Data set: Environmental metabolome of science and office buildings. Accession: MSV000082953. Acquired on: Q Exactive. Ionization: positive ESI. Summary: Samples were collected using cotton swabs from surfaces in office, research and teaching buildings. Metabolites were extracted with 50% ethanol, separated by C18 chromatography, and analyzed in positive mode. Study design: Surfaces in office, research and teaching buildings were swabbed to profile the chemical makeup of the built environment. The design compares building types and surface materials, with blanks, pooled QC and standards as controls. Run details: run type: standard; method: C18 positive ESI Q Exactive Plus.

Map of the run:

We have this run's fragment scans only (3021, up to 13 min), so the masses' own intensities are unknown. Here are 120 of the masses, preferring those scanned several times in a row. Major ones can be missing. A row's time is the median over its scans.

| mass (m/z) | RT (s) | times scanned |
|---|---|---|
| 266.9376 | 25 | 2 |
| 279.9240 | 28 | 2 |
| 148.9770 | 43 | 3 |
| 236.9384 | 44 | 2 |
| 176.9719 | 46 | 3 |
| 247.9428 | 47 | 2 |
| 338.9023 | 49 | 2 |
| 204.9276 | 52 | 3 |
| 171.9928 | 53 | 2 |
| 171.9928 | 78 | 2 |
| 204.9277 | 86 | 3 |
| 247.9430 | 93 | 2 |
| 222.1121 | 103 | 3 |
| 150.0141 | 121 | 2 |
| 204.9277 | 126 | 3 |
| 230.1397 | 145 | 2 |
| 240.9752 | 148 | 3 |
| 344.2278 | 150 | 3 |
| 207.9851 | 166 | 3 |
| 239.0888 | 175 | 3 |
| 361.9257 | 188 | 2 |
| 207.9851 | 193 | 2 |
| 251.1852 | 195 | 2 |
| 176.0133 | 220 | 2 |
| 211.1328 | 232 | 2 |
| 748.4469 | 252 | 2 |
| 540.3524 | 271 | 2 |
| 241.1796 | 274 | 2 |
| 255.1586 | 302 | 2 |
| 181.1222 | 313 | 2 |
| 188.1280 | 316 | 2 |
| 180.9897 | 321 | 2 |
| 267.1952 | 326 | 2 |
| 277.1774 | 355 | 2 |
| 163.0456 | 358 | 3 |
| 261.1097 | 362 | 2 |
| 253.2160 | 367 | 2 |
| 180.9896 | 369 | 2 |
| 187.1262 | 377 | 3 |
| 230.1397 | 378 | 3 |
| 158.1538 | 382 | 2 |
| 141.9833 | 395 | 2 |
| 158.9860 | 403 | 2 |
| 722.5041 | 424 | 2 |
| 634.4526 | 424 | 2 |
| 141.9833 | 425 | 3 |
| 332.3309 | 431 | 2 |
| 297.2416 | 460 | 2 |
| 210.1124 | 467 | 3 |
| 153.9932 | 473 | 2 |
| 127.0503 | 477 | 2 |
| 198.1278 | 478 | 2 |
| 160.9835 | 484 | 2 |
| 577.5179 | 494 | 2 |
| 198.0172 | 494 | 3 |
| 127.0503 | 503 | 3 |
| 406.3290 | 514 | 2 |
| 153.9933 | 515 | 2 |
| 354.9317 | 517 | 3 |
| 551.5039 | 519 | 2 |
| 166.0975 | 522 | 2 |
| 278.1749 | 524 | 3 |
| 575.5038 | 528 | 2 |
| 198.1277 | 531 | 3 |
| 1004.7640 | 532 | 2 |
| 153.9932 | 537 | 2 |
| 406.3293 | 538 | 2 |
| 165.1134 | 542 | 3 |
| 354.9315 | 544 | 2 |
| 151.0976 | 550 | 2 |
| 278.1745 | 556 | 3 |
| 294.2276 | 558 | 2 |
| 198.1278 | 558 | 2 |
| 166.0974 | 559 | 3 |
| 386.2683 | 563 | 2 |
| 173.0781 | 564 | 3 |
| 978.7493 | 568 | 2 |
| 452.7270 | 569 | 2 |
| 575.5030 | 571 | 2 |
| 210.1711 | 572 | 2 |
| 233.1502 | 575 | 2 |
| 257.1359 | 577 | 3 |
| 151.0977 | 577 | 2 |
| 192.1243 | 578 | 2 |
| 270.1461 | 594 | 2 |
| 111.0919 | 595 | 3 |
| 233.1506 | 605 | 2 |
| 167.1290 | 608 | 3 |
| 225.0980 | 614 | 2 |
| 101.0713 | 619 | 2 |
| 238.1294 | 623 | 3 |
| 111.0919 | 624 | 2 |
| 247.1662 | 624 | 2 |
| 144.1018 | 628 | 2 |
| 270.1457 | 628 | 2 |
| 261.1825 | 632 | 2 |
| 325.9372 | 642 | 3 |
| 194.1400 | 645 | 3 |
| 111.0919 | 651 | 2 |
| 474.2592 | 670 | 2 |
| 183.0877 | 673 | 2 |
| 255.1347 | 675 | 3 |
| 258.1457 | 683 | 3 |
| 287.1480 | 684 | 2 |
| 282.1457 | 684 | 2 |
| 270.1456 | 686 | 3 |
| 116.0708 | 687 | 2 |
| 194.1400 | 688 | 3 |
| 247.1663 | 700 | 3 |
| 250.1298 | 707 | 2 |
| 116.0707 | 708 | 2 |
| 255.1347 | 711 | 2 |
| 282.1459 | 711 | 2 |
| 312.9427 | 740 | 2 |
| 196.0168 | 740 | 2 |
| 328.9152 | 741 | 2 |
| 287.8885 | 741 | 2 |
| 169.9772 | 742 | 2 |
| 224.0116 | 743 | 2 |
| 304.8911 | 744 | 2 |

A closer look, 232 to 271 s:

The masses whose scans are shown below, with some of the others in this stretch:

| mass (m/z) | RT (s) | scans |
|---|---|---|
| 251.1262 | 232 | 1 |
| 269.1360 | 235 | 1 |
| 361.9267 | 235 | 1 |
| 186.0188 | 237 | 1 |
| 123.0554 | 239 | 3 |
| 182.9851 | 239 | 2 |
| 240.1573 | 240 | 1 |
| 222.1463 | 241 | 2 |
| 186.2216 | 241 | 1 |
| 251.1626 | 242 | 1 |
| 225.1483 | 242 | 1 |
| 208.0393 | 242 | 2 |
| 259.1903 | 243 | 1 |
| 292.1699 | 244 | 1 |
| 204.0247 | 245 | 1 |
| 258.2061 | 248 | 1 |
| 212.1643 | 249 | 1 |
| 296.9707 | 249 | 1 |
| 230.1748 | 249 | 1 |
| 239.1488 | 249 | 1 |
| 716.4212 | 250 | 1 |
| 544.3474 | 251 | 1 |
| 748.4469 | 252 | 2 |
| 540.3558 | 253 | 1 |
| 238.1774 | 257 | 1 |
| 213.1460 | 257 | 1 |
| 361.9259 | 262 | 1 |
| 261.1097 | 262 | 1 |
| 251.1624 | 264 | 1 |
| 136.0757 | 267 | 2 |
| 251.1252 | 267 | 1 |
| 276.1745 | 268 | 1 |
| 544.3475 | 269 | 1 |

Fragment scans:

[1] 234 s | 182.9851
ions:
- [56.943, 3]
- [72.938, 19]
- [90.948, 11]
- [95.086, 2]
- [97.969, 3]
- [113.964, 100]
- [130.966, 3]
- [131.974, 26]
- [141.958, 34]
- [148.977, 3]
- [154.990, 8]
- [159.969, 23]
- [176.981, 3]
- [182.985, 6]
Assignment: Likely inorganic or metal-containing ion. Confidence 0.80.

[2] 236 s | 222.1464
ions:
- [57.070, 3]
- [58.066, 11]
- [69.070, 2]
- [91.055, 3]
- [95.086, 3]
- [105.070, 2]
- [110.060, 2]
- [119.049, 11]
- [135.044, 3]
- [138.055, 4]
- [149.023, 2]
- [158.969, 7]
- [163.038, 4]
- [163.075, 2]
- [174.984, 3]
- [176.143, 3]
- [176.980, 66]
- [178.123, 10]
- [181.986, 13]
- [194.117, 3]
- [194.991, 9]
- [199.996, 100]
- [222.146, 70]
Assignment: Best ion formula, uncertain: C11H21NNaO2+. Some main peaks are unassigned, so the spectrum may be mixed.

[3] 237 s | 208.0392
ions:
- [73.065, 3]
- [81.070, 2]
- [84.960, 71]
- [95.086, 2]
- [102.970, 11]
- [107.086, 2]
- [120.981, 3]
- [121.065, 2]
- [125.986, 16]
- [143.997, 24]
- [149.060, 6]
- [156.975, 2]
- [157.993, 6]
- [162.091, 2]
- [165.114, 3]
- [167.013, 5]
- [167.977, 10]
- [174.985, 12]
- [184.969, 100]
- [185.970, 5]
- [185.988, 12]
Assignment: Likely calcium adduct ion: CaC7H10N3O2+. Confidence 0.66.

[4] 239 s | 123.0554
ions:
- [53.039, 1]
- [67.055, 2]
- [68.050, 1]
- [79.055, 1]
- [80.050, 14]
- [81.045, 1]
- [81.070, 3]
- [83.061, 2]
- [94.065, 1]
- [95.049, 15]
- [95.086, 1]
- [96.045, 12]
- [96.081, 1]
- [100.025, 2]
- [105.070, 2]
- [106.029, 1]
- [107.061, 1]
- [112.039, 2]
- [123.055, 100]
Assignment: Composition C6H7N2O+; not identified further. Confidence 1.00. Class: Pyridines and derivatives.
Peak formulas, by exact mass:
  53.039: C4H5+
  67.055: C5H7+
  68.050: C4H6N+
  80.050: C5H6N+
  81.045: C4H5N2+
  96.045: C5H6NO+
  106.029: C6H4NO+
  123.055: precursor

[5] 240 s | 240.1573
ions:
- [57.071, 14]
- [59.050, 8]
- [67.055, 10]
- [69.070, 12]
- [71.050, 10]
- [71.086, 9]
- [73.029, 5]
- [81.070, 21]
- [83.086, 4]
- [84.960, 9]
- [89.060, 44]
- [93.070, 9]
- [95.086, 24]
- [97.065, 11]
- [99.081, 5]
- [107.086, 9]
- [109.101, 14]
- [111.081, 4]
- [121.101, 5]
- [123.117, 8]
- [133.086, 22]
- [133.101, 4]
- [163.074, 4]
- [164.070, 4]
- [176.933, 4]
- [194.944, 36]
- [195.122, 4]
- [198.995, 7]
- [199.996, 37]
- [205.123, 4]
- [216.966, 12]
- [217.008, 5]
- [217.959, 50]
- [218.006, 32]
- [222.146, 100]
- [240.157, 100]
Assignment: Neutral losses: H2O to 222.146. By mass alone: 89.060 C4H9O2+, 73.029 C3H5O2+, 71.086 C5H11+, 71.050 C4H7O+, 69.070 C5H9+, 59.050 C3H7O+, 57.071 C4H9+. Often a marker: 89.060 (polyethylene glycol unit); isomers are possible. Formula: undetermined. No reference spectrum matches.

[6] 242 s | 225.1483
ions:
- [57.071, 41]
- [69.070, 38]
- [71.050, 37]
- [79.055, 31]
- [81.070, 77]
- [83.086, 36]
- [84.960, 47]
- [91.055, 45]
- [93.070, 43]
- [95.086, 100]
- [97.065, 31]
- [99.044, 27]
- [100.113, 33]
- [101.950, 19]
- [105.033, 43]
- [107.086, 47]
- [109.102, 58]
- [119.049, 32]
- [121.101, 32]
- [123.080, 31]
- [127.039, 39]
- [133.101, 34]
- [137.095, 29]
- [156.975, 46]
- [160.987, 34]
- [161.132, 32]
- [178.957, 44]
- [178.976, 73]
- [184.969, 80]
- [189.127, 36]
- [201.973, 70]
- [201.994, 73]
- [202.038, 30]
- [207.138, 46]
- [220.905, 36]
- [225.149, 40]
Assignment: C13H21O3+; most likely C13H20O3 as [M+H]+. No structure assigned. Confidence 0.94.
Candidates for C13H20O3 [M+H]+, with the chance of each:
  Methyl jasmonate, CCC=CCC1C(=O)CCC1CC(=O)OC, p=6%
  3-heptyl-3,6-dihydro-1H-furo[3,4-c]furan-4-one, CCCCCCCC1OCC2=C1C(=O)OC2, p=4%
  none of these, p=90%
Peak formulas, by exact mass:
  57.071: C4H9+
  69.070: C5H9+
  71.050: C4H7O+
  79.055: C6H7+
  81.070: C6H9+
  83.086: C6H11+
  91.055: C7H7+
  93.070: C7H9+
  95.086: C7H11+
  97.065: C6H9O+
  99.044: C5H7O2+
  105.033: C7H5O+
  107.086: C8H11+
  109.102: C8H13+
  119.049: C8H7O+
  121.101: C9H13+
  123.080: C8H11O+
  127.039: C6H7O3+
  133.101: C10H13+
  137.095: C9H13O+
  161.132: C12H17+
  189.127: C13H17O+
  207.138: C13H19O2+
  225.149: precursor

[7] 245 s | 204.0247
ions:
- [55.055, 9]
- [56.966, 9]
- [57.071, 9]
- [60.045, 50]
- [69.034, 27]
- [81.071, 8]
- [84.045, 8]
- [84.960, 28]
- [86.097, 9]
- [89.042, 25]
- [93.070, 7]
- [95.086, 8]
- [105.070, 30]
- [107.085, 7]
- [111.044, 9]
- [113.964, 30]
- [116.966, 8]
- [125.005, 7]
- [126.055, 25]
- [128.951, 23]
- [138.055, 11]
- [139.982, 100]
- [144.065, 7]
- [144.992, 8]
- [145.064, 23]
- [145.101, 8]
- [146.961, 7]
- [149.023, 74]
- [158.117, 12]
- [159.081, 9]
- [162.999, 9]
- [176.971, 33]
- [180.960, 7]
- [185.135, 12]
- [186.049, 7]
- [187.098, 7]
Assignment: Formula: undetermined. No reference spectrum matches.

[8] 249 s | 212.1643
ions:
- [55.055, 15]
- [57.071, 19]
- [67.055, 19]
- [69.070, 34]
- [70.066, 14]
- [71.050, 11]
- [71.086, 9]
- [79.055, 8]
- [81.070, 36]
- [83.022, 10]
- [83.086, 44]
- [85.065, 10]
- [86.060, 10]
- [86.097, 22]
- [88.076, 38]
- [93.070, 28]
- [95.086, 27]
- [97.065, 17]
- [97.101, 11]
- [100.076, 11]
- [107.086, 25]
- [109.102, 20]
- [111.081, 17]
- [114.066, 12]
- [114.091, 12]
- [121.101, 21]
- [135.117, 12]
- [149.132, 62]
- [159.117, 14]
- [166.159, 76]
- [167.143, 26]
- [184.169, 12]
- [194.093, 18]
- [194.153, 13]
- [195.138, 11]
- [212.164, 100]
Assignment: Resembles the [M+H-H2O]+ spectrum of Dodecanedioic acid (O=C(O)CCCCCCCCCCC(=O)O, m/z 213.1485); the precursor differs by +HN -O. That gives C12H22NO2+. The formula is firmer than the structure.
Peak formulas, by exact mass:
  55.055: C4H7+
  57.071: C4H9+
  67.055: C5H7+
  69.070: C5H9+
  70.066: C4H8N+
  71.050: C4H7O+
  71.086: C5H11+
  79.055: C6H7+
  81.070: C6H9+
  83.086: C6H11+
  85.065: C5H9O+
  88.076: C4H10NO+
  93.070: C7H9+
  95.086: C7H11+
  97.065: C6H9O+
  97.101: C7H13+
  107.086: C8H11+
  109.102: C8H13+
  111.081: C7H11O+
  114.091: C6H12NO+
  121.101: C9H13+
  135.117: C10H15+
  149.132: C11H17+
  159.117: C12H15+
  166.159: C11H20N+
  167.143: C11H19O+
  212.164: precursor

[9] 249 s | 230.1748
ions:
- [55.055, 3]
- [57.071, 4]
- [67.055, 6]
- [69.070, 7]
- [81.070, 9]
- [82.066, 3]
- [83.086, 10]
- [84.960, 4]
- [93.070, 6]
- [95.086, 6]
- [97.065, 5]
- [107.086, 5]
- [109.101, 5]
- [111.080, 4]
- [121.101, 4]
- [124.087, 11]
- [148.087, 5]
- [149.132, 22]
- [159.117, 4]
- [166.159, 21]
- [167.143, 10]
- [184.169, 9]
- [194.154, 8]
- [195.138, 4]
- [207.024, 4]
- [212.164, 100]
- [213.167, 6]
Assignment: C12H24NO3+; most likely C12H23NO3 as [M+H]+. No structure assigned. Confidence 0.96.
Candidates for C12H23NO3 [M+H]+, with the chance of each:
  12-amino-12-oxododecanoic acid, NC(=O)CCCCCCCCCCC(=O)O (in silico), p=21%
  none of these, p=79%
Peak formulas, by exact mass:
  57.071: C4H9+
  67.055: C5H7+
  69.070: C5H9+
  81.070: C6H9+
  83.086: C6H11+
  93.070: C7H9+
  95.086: C7H11+
  97.065: C6H9O+
  107.086: C8H11+
  109.101: C8H13+
  111.080: C7H11O+
  121.101: C9H13+
  149.132: C11H17+
  166.159: C11H20N+
  167.143: C11H19O+
  184.169: C11H22NO+
  194.154: C12H20NO+
  195.138: C12H19O2+
  212.164: C12H22NO2+

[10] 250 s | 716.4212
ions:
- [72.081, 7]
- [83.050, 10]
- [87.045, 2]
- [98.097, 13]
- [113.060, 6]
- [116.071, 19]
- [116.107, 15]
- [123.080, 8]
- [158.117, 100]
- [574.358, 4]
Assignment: C36H62NO13+; most likely C36H61NO13 as [M+H]+. No structure assigned. Confidence 0.90.
Peak formulas, by exact mass:
  72.081: C4H10N+
  83.050: C5H7O+
  98.097: C6H12N+
  113.060: C6H9O2+
  116.071: C5H10NO2+
  116.107: C6H14NO+
  123.080: C8H11O+
  158.117: C8H16NO2+

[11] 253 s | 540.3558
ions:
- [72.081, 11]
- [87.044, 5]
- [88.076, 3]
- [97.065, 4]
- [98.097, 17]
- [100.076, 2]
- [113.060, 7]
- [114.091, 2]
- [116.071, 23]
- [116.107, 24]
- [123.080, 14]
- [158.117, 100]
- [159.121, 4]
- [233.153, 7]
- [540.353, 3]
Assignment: Composition C29H50NO8+; not identified further. Confidence 1.00. Class: Organooxygen compounds.
Peak formulas, by exact mass:
  72.081: C4H10N+
  87.044: C4H7O2+
  97.065: C6H9O+
  98.097: C6H12N+
  113.060: C6H9O2+
  116.071: C5H10NO2+
  116.107: C6H14NO+
  123.080: C8H11O+
  158.117: C8H16NO2+
  233.153: C15H21O2+
  540.353: precursor

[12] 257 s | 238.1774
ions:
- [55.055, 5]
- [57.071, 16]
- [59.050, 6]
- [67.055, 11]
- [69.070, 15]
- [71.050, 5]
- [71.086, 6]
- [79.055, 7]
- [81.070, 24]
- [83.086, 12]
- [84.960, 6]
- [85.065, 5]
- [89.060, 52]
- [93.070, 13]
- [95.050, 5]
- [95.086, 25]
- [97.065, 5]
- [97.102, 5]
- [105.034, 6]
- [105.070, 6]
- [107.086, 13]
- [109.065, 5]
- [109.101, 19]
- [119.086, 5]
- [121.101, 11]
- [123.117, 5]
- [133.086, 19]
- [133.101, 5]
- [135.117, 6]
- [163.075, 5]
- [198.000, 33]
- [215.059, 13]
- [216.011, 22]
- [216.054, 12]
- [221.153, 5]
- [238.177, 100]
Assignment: Composition C12H25NNaO2+; not identified further. This ion alone may not settle the call. Confidence 0.96.
Peak formulas, by exact mass:
  55.055: C4H7+
  57.071: C4H9+
  59.050: C3H7O+
  67.055: C5H7+
  69.070: C5H9+
  71.050: C4H7O+
  71.086: C5H11+
  79.055: C6H7+
  81.070: C6H9+
  83.086: C6H11+
  85.065: C5H9O+
  93.070: C7H9+
  95.050: C6H7O+
  95.086: C7H11+
  97.065: C6H9O+
  97.102: C7H13+
  105.070: C8H9+
  107.086: C8H11+
  109.065: C7H9O+
  109.101: C8H13+
  119.086: C9H11+
  121.101: C9H13+
  123.117: C9H15+
  133.101: C10H13+
  135.117: C10H15+
  238.177: precursor

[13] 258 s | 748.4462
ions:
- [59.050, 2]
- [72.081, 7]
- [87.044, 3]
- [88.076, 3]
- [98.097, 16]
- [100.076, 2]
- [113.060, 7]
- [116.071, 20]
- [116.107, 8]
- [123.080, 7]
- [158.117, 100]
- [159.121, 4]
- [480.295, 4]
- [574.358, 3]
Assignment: C37H66NO14+; most likely C37H65NO14 as [M+H]+. No structure assigned. Confidence 0.95.
Candidates for C37H65NO14 [M+H]+, with the chance of each:
  erythromycin E, CCC1OC(=O)C2COC3(CC(C)(OC)C(O)C(C)O3)OC2C(C)C(OC2OC(C)CC(N(C)C)C2O)C(C)(O)CC(C)C(=O)C(C)C(O)C1(C)O, p=49%
  none of these, p=51%
Peak formulas, by exact mass:
  72.081: C4H10N+
  98.097: C6H12N+
  113.060: C6H9O2+
  116.071: C5H10NO2+
  116.107: C6H14NO+
  123.080: C8H11O+
  158.117: C8H16NO2+

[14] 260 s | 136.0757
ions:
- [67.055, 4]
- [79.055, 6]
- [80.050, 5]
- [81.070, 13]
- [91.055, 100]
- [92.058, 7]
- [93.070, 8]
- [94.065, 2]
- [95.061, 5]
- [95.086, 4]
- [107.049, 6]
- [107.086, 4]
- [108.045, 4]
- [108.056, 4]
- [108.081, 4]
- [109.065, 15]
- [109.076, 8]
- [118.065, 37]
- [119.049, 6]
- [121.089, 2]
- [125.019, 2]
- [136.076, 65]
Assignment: Composition C8H10NO+; not identified further. Confidence 1.00.
Peak formulas, by exact mass:
  67.055: C5H7+
  79.055: C6H7+
  80.050: C5H6N+
  81.070: C6H9+
  91.055: C7H7+
  93.070: C7H9+
  107.049: C7H7O+
  109.065: C7H9O+
  118.065: C8H8N+
  119.049: C8H7O+
  136.076: precursor

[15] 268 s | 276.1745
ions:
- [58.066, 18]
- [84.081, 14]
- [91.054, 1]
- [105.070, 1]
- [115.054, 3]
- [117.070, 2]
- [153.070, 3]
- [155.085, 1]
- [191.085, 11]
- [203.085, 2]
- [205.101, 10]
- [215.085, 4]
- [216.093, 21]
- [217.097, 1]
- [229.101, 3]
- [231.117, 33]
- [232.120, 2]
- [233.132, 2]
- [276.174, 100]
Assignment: C20H22N+; most likely C20H21N as [M+H]+. No structure assigned. Confidence 0.98. Class: Dibenzocycloheptenes.
Candidates for C20H21N [M+H]+, with the chance of each:
  cyclobenzaprine, CN(C)CCC=C1c2ccccc2C=Cc2ccccc21, p=47%
  CN(C)CCC=C1C=c2ccccc2=Cc2ccccc21, p=6%
  none of these, p=47%
Peak formulas, by exact mass:
  58.066: C3H8N+
  84.081: C5H10N+
  115.054: C9H7+
  117.070: C9H9+
  153.070: C12H9+
  191.085: C15H11+
  203.085: C16H11+
  205.101: C16H13+
  216.093: C17H12+•
  231.117: C18H15+
  233.132: C18H17+
  276.174: precursor

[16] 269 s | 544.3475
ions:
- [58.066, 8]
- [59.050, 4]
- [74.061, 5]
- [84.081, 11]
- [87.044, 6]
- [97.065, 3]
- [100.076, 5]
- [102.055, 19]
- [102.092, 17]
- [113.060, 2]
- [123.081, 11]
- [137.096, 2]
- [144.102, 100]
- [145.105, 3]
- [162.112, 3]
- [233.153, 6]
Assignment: Composition C28H50NO9+; not identified further. Confidence 1.00. Class: Organooxygen compounds.
Peak formulas, by exact mass:
  58.066: C3H8N+
  74.061: C3H8NO+
  84.081: C5H10N+
  87.044: C4H7O2+
  100.076: C5H10NO+
  102.055: C4H8NO2+
  102.092: C5H12NO+
  123.081: C8H11O+
  144.102: C7H14NO2+
  233.153: C15H21O2+

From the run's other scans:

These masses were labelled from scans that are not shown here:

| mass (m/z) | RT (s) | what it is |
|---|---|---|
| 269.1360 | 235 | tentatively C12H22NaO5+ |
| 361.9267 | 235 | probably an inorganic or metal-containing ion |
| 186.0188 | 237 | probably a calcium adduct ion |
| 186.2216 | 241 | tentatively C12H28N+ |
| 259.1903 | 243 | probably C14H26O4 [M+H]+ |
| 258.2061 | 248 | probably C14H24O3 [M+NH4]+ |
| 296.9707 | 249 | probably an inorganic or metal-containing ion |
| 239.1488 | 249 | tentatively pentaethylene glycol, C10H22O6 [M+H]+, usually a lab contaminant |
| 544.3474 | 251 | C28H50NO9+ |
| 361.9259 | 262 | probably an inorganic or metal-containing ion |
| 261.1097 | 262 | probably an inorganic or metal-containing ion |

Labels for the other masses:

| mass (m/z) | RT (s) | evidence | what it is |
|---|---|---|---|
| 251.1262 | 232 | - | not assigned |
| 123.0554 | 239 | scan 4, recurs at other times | C6H7N2O+ (perhaps background, or a peak's tail) |
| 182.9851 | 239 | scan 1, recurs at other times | probably an inorganic or metal-containing ion (perhaps background, or a peak's tail) |
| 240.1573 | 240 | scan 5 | not assigned |
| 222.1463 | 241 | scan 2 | tentatively C11H21NNaO2+ (the spectrum may be mixed) |
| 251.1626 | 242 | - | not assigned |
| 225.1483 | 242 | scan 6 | probably C13H20O3 [M+H]+ |
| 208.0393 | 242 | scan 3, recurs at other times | probably a calcium adduct ion (perhaps background, or a peak's tail) |
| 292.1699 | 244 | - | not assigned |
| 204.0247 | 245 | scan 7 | not assigned |
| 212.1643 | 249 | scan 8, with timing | probably [M+H-H2O]+ of the molecule that gives 230.1748 (C12H23NO3) |
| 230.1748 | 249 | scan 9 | probably C12H23NO3 [M+H]+ |
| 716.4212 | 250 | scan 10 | probably C36H61NO13 [M+H]+ |
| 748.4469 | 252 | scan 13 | probably C37H65NO14 [M+H]+ |
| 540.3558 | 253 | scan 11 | C29H50NO8+ |
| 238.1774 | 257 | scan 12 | probably C12H25NNaO2+ |
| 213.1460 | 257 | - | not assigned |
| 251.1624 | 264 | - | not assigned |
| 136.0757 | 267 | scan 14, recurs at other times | C8H10NO+ (perhaps background, or a peak's tail) |
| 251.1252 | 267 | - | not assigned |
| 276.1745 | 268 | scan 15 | probably C20H21N [M+H]+ |
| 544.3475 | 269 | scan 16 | C28H50NO9+ |

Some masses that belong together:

- At 249 s, 2 masses probably come from one molecule, C12H23NO3: 230.1748 [M+H]+ and 212.1643 [M+H-H2O]+.